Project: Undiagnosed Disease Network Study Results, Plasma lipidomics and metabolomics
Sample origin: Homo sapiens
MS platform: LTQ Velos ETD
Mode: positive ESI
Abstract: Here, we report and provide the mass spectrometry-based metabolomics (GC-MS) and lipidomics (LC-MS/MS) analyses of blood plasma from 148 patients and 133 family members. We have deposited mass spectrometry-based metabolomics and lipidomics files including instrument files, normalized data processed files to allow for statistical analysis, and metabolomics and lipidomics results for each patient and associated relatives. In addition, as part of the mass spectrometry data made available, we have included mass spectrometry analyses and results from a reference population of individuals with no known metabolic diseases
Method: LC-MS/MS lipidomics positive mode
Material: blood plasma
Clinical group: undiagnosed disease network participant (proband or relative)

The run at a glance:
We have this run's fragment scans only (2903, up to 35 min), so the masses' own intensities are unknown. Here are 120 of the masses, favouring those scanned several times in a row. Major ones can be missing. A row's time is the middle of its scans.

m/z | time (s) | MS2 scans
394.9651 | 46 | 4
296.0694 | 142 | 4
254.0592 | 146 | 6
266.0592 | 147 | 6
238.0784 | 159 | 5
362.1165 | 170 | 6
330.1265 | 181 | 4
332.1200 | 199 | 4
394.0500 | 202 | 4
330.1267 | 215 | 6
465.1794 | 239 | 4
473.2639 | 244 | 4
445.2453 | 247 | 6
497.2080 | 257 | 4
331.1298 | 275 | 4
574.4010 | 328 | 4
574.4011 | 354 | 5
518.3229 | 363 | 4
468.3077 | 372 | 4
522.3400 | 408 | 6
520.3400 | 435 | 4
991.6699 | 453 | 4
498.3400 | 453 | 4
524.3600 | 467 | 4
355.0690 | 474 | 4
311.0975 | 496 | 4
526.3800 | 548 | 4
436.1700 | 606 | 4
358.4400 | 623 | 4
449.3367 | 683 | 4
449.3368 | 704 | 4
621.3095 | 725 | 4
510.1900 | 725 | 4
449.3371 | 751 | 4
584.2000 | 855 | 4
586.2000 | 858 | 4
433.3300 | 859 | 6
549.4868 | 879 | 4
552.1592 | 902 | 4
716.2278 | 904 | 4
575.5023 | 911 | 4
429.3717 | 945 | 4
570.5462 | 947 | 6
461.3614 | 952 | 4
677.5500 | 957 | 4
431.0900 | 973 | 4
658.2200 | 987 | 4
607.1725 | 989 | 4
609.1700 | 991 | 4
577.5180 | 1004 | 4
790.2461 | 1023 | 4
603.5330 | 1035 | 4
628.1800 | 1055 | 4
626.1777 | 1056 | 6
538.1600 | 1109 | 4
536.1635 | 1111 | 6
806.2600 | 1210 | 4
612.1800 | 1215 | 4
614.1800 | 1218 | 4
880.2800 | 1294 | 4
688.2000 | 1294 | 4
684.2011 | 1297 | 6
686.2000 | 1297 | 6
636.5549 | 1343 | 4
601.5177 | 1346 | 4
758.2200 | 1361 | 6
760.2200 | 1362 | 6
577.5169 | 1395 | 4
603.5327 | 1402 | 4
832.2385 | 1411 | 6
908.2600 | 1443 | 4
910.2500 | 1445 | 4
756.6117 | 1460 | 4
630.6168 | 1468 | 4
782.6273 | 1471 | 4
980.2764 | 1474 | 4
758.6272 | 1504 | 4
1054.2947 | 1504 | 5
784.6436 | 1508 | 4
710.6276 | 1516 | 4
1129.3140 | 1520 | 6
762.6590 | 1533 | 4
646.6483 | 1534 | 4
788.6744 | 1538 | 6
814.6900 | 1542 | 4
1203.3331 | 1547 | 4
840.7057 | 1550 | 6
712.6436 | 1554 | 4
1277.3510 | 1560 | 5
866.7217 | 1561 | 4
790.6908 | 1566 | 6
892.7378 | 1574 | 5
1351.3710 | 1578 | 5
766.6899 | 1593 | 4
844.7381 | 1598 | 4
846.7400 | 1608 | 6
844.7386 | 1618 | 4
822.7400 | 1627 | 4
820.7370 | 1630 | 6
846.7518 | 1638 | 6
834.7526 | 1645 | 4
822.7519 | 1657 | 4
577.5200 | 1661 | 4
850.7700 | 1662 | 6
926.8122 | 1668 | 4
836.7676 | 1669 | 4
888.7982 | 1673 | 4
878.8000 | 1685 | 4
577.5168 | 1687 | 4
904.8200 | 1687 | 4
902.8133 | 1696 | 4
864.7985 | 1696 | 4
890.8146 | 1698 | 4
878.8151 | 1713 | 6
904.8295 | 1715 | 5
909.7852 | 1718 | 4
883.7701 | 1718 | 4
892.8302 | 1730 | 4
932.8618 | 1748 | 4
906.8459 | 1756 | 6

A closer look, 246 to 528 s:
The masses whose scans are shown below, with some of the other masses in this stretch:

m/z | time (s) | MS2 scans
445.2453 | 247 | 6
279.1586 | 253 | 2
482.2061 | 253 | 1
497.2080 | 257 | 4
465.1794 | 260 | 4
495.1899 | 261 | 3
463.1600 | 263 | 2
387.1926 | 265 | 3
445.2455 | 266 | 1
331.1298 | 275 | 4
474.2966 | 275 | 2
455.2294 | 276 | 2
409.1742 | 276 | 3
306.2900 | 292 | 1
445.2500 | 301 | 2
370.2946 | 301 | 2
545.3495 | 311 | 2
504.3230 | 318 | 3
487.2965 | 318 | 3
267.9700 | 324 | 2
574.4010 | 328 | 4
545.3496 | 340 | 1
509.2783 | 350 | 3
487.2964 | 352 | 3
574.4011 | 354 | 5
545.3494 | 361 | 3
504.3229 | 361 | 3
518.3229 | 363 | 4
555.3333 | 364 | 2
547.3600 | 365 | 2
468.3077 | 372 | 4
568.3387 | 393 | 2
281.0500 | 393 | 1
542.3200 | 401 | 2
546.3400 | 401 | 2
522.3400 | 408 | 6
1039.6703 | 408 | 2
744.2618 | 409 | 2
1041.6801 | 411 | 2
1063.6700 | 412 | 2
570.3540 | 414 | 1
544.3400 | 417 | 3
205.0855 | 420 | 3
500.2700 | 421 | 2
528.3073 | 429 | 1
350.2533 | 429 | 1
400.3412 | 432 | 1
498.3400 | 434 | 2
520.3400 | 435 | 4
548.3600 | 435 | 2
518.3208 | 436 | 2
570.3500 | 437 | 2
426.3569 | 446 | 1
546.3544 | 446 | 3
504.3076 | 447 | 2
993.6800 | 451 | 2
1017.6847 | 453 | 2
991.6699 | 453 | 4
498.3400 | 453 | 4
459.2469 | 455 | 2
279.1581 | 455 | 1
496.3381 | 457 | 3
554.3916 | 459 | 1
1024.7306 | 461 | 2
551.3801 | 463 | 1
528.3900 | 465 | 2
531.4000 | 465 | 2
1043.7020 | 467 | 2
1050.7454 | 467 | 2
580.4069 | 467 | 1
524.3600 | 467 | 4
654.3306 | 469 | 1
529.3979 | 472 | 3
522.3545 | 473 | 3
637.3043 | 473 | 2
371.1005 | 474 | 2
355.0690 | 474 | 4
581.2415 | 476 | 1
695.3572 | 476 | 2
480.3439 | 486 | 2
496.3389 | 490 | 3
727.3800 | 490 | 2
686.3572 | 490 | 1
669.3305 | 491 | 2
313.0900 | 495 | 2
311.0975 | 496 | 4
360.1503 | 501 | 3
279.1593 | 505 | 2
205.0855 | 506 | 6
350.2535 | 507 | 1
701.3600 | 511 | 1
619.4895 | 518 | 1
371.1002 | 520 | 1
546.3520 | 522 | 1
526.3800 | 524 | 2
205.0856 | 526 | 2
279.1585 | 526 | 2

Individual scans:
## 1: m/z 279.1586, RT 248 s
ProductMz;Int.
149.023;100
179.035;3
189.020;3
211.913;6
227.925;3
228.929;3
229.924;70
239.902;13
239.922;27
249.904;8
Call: [M+H]+ of C16H22O4; a weak lead is Dibutyl phthalate, CCCCOC(=O)c1ccccc1C(=O)OCCCC or something close to it.

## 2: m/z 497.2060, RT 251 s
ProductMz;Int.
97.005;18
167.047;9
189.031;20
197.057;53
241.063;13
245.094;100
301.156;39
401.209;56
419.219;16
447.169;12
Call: Best ion formula, uncertain: C21H39O9P2+.
Assigned peaks: 97.005 CH6O3P+ | 167.047 C5H12O4P+ | 189.031 C7H10O4P+ | 197.057 C6H14O5P+ | 241.063 C11H14O4P+ | 245.094 C11H18O4P+ | 301.156 C15H26O4P+ | 401.209 C20H34O6P+ (CH5O3P lost) | 447.169 C20H33O7P2+

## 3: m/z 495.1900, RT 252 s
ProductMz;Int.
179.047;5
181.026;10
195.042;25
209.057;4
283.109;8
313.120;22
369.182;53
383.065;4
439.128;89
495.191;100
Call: Neutral losses: C4H8 to 439.128. Ranked ion formulas (unconfirmed): C21H37O9P2+, score 0.82. If right, neutral C21H36O9P2, [M+H]+. Under C21H37O9P2+: fragments: 439.128 C17H29O9P2+, 383.065 C13H21O9P2+, 369.182 C19H30O5P+, 313.120 C15H22O5P+, 283.109 C14H20O4P+, 209.057 C7H14O5P+, 195.042 C6H12O5P+, 181.026 C5H10O5P+, 179.047 C6H12O4P+.

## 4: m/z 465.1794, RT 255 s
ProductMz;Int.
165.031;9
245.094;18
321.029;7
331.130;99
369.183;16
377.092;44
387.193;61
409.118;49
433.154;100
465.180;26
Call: Neutral losses: CH4O to 433.154, C4H8 to 409.118. Ranked ion formulas (unconfirmed): C20H35O8P2+, score 0.58. If right, neutral C20H34O8P2, [M+H]+. Under C20H35O8P2+: fragment formulas: 433.154 C19H31O7P2+, 409.118 C16H27O8P2+, 377.092 C15H23O7P2+, 369.183 C19H30O5P+, 321.029 C11H15O7P2+, 245.094 C11H18O4P+, 165.031 C5H10O4P+.

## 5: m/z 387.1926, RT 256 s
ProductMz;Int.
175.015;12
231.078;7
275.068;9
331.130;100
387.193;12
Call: Neutral losses: C4H8 to 331.130. Ranked ion formulas (unconfirmed): C19H32O6P+, score 0.44.

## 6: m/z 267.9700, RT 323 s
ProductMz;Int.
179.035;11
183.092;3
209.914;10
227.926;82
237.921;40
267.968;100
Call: Likely inorganic or metal-containing ion.

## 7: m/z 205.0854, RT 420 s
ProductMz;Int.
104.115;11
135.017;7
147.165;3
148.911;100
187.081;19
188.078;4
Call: Best ion formula, uncertain: C12H13O3+. A better scan would help confirm this. Much of the strong signal is not assigned to this ion.

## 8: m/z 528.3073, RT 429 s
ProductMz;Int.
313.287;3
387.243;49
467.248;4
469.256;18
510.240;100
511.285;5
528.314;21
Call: Composition C27H47NO7P+; not identified further. A better scan would help confirm this. Much of the strong signal is not assigned to this ion.

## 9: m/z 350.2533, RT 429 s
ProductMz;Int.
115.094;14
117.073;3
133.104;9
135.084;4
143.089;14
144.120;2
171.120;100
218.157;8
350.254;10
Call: Ranked ion formulas (unconfirmed): C18H40NOS2+, score 0.12.

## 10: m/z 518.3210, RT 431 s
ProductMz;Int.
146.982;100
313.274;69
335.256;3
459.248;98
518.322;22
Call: A weak lead: LPC 16:0, C24H50NO7P, [M+Na]+.
Assigned peaks: 146.982 C2H5NaO4P+ | 313.274 C19H37O3+ | 459.248 C21H41NaO7P+ (C3H9N lost) | 518.322 precursor

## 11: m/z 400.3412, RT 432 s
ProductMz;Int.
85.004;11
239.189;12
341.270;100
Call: Composition C23H46NO4+; not identified further. A better scan would help confirm this.

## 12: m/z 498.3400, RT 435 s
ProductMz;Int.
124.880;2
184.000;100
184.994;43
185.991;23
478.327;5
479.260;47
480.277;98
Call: Best ion formula, uncertain: C27H48NO7+. A better scan would help confirm this. Much of the strong signal is not assigned to this ion.

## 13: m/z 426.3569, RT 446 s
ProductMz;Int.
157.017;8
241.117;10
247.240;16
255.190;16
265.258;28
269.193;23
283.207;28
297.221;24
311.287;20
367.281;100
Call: Best ion formula, uncertain: C25H48NO4+. Much of the strong signal is not assigned to this ion.

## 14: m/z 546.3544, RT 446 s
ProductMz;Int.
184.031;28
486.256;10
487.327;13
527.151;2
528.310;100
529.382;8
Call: Composition C28H53NO7P+; not identified further. A better scan would help confirm this. Much of the strong signal is not assigned to this ion.

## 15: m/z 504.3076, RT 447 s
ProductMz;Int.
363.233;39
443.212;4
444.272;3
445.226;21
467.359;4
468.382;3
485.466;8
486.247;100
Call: Composition C25H47NO7P+; not identified further. A better scan would help confirm this. Much of the strong signal is not assigned to this ion.

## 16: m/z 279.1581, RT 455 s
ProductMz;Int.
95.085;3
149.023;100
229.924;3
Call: [M+H]+ of C16H22O4; a weak lead is Dibutyl phthalate, CCCCOC(=O)c1ccccc1C(=O)OCCCC or something close to it. Likely class: Benzene and substituted derivatives.
Assigned peaks: 149.023 C8H5O3+

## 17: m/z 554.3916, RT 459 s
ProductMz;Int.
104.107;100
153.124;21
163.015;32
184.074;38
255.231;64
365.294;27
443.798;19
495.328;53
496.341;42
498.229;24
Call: Best ion formula, uncertain: C26H57N3O7P+. A better scan would help confirm this.
Assigned peaks: 104.107 C5H14NO+ | 163.015 C5H8O4P+ | 184.074 C5H15NO4P+ | 255.231 C16H31O2+ | 496.341 C24H51NO7P+ (C2H6N2 lost)

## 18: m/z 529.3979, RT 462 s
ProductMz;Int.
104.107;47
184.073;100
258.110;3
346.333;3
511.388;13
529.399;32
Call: Neutral losses: H2O to 511.388. Small ions: 104.107 C5H14NO+. Ranked ion formulas (unconfirmed): C25H58N2O7P+, score 0.25.

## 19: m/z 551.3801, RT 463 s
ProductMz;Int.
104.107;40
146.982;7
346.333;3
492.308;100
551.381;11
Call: Neutral losses: C3H9N to 492.308. Small ions: 104.107 C5H14NO+.

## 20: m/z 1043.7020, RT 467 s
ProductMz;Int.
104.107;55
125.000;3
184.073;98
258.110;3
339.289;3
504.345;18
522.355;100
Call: Composition C52H105N2O14P2+; not identified further. Likely class: Glycerophospholipids.
Assigned peaks: 104.107 C5H14NO+ | 184.073 C5H15NO4P+

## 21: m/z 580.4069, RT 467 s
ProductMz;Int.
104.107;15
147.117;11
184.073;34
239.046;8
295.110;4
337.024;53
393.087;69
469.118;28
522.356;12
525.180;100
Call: Best ion formula, uncertain: C28H59N3O7P+. A better scan would help confirm this. Much of the strong signal is not assigned to this ion.

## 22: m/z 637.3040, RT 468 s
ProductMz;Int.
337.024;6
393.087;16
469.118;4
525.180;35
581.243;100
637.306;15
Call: Best ion formula, uncertain: C33H51O8P2+. Another ion of the same compound would help confirm this.
Assigned peaks: 337.024 C11H15O8P2+ | 393.087 C15H23O8P2+ | 525.180 C25H35O8P2+ | 581.243 C29H43O8P2+ (C4H8 lost) | 637.306 precursor

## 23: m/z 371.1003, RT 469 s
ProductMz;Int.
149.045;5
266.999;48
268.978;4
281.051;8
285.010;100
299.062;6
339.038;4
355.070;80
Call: Likely siloxane background ion. A better scan would help confirm this.

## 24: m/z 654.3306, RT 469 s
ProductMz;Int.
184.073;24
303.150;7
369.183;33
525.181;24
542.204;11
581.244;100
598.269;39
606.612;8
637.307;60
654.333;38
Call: Best ion formula, uncertain: C33H54NO8P2+. A better scan would help confirm this.
Assigned peaks: 184.073 C5H15NO4P+ | 369.183 C19H30O5P+ | 525.181 C25H35O8P2+ | 542.204 C25H38NO8P2+ | 581.244 C29H43O8P2+ (C4H11N lost) | 598.269 C29H46NO8P2+ (C4H8 lost) | 637.307 C33H51O8P2+ (NH3 lost) | 654.333 precursor

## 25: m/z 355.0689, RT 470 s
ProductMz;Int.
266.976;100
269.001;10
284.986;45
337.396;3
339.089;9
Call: Likely siloxane background ion. A better scan would help confirm this.

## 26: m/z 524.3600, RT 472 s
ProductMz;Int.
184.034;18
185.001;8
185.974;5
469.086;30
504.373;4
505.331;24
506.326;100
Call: Best ion formula, uncertain: C26H53NO7P+. The selected precursor is its M+2 isotope peak.

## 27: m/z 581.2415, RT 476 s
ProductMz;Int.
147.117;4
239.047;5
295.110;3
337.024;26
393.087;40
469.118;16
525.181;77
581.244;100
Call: Neutral losses: C4H8 to 525.181. Small ions: 147.117 C11H15+. Ranked ion formulas (unconfirmed): C29H43O8P2+, score 0.13.

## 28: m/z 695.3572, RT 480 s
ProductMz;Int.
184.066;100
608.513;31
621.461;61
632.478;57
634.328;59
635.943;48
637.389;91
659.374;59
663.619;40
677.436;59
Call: Best ion formula, uncertain: C35H57N2O8P2+. Another ion of the same compound would help confirm this. Much of the strong signal is not assigned to this ion.

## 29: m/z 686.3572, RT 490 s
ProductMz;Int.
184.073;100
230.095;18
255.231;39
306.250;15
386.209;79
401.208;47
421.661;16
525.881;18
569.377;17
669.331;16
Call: Neutral losses: NH3 to 669.331.

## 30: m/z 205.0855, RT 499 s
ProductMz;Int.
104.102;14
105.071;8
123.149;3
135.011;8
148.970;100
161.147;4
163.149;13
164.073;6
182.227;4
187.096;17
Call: Best ion formula, uncertain: C12H13O3+. A better scan would help confirm this. Much of the strong signal is not assigned to this ion.

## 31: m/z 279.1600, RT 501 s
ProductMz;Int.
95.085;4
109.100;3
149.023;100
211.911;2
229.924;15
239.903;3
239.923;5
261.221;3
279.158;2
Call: C16H23O4+; most likely C16H22O4 as [M+H]+. No structure assigned. Likely class: Benzene and substituted derivatives. A better scan would help confirm this.
Assigned peaks: 95.085 C7H11+ | 149.023 C8H5O3+ | 279.158 precursor
Possible structures for C16H22O4 [M+H]+ (probability): Dibutyl phthalate, CCCCOC(=O)c1ccccc1C(=O)OCCCC 0.23 | Diisobutyl phthalate, CC(C)COC(=O)c1ccccc1C(=O)OCC(C)C 0.06 | Octyl hydrogen phthalate, CCCCCCCCOC(=O)c1ccccc1C(=O)O 0.05 | other 0.66

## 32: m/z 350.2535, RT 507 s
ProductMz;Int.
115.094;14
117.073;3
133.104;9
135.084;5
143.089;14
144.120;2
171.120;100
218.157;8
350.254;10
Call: Ranked ion formulas (unconfirmed): C18H40NOS2+, score 0.14.

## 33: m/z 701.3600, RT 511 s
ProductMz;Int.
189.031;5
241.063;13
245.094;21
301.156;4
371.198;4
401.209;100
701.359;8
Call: Best ion formula, uncertain: C35H59O10P2+.
Assigned peaks: 189.031 C7H10O4P+ | 241.063 C11H14O4P+ | 245.094 C11H18O4P+ | 401.209 C20H34O6P+ | 701.359 precursor

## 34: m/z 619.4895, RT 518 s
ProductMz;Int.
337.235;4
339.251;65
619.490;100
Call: Best ion formula, uncertain: C36H68NaO6+. A better scan would help confirm this.
Assigned peaks: 337.235 C18H34NaO4+ | 339.251 C18H36NaO4+ | 619.490 precursor

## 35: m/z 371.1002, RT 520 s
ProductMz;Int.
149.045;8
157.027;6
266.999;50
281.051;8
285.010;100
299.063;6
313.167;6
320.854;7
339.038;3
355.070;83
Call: Likely siloxane background ion. A better scan would help confirm this.

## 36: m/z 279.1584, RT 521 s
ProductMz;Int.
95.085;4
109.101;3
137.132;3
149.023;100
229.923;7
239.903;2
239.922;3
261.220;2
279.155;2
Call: C16H23O4+; most likely C16H22O4 as [M+H]+. No structure assigned. Likely class: Benzene and substituted derivatives.
Assigned peaks: 95.085 C7H11+ | 149.023 C8H5O3+

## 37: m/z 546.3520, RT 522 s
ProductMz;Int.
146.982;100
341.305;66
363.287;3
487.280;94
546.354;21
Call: Probably LPC 18:0, C26H54NO7P, as [M+Na]+.
Assigned peaks: 146.982 C2H5NaO4P+ | 341.305 C21H41O3+ | 487.280 C23H45NaO7P+ (C3H9N lost) | 546.354 precursor

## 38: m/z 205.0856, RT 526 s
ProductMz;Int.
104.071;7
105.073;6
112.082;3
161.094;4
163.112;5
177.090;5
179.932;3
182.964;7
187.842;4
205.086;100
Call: Best ion formula, uncertain: C12H13O3+. A better scan would help confirm this.

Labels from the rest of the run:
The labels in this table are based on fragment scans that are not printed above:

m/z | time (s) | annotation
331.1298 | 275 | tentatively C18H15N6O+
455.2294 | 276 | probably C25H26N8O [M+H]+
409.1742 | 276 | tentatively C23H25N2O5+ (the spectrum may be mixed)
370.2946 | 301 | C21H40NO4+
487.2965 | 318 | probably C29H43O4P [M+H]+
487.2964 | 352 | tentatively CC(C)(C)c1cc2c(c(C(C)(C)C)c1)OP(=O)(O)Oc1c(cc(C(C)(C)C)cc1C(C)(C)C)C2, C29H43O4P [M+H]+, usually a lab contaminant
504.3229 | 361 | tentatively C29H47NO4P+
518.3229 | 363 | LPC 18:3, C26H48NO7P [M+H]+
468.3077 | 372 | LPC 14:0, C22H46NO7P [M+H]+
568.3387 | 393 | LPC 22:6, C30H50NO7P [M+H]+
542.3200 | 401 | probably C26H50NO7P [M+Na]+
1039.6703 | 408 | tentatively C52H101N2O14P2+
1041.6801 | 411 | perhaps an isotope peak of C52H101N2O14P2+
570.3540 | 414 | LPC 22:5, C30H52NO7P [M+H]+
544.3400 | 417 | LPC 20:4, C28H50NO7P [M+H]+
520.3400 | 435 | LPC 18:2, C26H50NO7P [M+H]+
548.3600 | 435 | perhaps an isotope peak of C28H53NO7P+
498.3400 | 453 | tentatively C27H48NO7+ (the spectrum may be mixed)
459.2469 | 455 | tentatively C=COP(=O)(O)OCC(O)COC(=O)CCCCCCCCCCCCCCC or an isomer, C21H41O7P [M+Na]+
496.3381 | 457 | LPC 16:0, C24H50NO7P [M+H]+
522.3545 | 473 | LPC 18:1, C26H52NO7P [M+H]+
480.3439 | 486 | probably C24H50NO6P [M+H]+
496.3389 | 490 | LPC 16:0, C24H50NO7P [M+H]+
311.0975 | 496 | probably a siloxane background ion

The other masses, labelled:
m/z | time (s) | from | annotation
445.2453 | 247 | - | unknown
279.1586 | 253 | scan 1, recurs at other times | tentatively Dibutyl phthalate or an isomer, C16H22O4 [M+H]+, usually a lab contaminant (perhaps background, or a peak's tail)
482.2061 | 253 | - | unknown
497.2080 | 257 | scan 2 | tentatively C21H39O9P2+
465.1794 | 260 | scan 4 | unknown
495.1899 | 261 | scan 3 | unknown
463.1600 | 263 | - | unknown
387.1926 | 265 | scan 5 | unknown
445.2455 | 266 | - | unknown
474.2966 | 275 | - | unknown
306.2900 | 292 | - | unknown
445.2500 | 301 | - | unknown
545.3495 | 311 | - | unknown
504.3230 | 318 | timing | probably [M+NH4]+ of the molecule that gives 487.2965 (C29H43O4P)
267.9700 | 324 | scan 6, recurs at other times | probably an inorganic or metal-containing ion (perhaps background, or a peak's tail)
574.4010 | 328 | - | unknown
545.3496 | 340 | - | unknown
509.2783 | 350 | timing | probably [M+Na]+ of the molecule that gives 487.2964 (C29H43O4P), usually a lab contaminant
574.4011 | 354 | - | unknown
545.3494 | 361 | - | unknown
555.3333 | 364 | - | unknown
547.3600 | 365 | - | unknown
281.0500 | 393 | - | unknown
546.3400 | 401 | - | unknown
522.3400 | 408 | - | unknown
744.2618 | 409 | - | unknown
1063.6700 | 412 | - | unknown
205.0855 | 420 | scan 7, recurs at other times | tentatively C12H13O3+ (the spectrum may be mixed) (perhaps background, or a peak's tail)
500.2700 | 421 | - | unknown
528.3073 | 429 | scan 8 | probably C27H47NO7P+ (the spectrum may be mixed)
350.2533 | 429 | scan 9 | unknown
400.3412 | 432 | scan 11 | probably C23H46NO4+
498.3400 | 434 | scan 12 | tentatively C27H48NO7+ (the spectrum may be mixed)
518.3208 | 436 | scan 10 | tentatively LPC 16:0, C24H50NO7P [M+Na]+
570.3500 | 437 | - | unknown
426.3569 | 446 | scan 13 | tentatively C25H48NO4+ (the spectrum may be mixed)
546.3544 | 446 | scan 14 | probably C28H53NO7P+ (the spectrum may be mixed)
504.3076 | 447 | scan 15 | probably C25H47NO7P+ (the spectrum may be mixed)
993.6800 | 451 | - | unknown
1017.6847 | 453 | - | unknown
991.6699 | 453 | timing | probably [2M+H]+ of the molecule that gives 496.3381 (LPC 16:0)
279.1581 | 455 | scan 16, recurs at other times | tentatively Dibutyl phthalate or an isomer, C16H22O4 [M+H]+, usually a lab contaminant (perhaps background, or a peak's tail)
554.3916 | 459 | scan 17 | tentatively C26H57N3O7P+
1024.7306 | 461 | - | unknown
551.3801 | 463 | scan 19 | unknown
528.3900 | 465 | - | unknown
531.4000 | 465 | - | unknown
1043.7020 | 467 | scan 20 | C52H105N2O14P2+
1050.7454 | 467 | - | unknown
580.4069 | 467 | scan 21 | tentatively C28H59N3O7P+ (the spectrum may be mixed)
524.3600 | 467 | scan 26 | perhaps an isotope peak of C26H53NO7P+
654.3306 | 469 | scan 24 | tentatively C33H54NO8P2+
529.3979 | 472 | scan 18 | unknown
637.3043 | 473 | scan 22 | tentatively C33H51O8P2+
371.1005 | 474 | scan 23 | probably a siloxane background ion
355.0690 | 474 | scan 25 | probably a siloxane background ion
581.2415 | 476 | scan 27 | unknown
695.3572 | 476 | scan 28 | tentatively C35H57N2O8P2+ (the spectrum may be mixed)
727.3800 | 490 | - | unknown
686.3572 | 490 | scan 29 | unknown
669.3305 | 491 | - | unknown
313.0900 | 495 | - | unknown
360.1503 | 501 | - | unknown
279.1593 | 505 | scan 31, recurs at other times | probably C16H22O4 [M+H]+ (perhaps background, or a peak's tail)
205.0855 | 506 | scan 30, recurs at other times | tentatively C12H13O3+ (the spectrum may be mixed) (perhaps background, or a peak's tail)
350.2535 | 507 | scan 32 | unknown
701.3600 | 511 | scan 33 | tentatively C35H59O10P2+
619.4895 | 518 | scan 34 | tentatively C36H68NaO6+
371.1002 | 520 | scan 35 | probably a siloxane background ion
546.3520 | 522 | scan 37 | likely LPC 18:0, C26H54NO7P [M+Na]+
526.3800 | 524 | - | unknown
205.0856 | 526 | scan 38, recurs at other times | tentatively C12H13O3+ (perhaps background, or a peak's tail)
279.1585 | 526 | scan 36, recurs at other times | probably C16H22O4 [M+H]+ (perhaps background, or a peak's tail)

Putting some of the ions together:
- At 318 s, 2 masses probably come from one molecule, C29H43O4P: 487.2965 [M+H]+ and 504.3230 [M+NH4]+.
- At 352 s, 2 masses probably come from one molecule, tentatively CC(C)(C)c1cc2c(c(C(C)(C)C)c1)OP(=O)(O)Oc1c(cc(C(C)(C)C)cc1C(C)(C)C)C2 (C29H43O4P), usually a lab contaminant: 487.2964 [M+H]+ and 509.2783 [M+Na]+.
- At 457 s, 2 masses probably come from one molecule, LPC 16:0 (C24H50NO7P): 496.3381 [M+H]+ and 991.6699 [2M+H]+.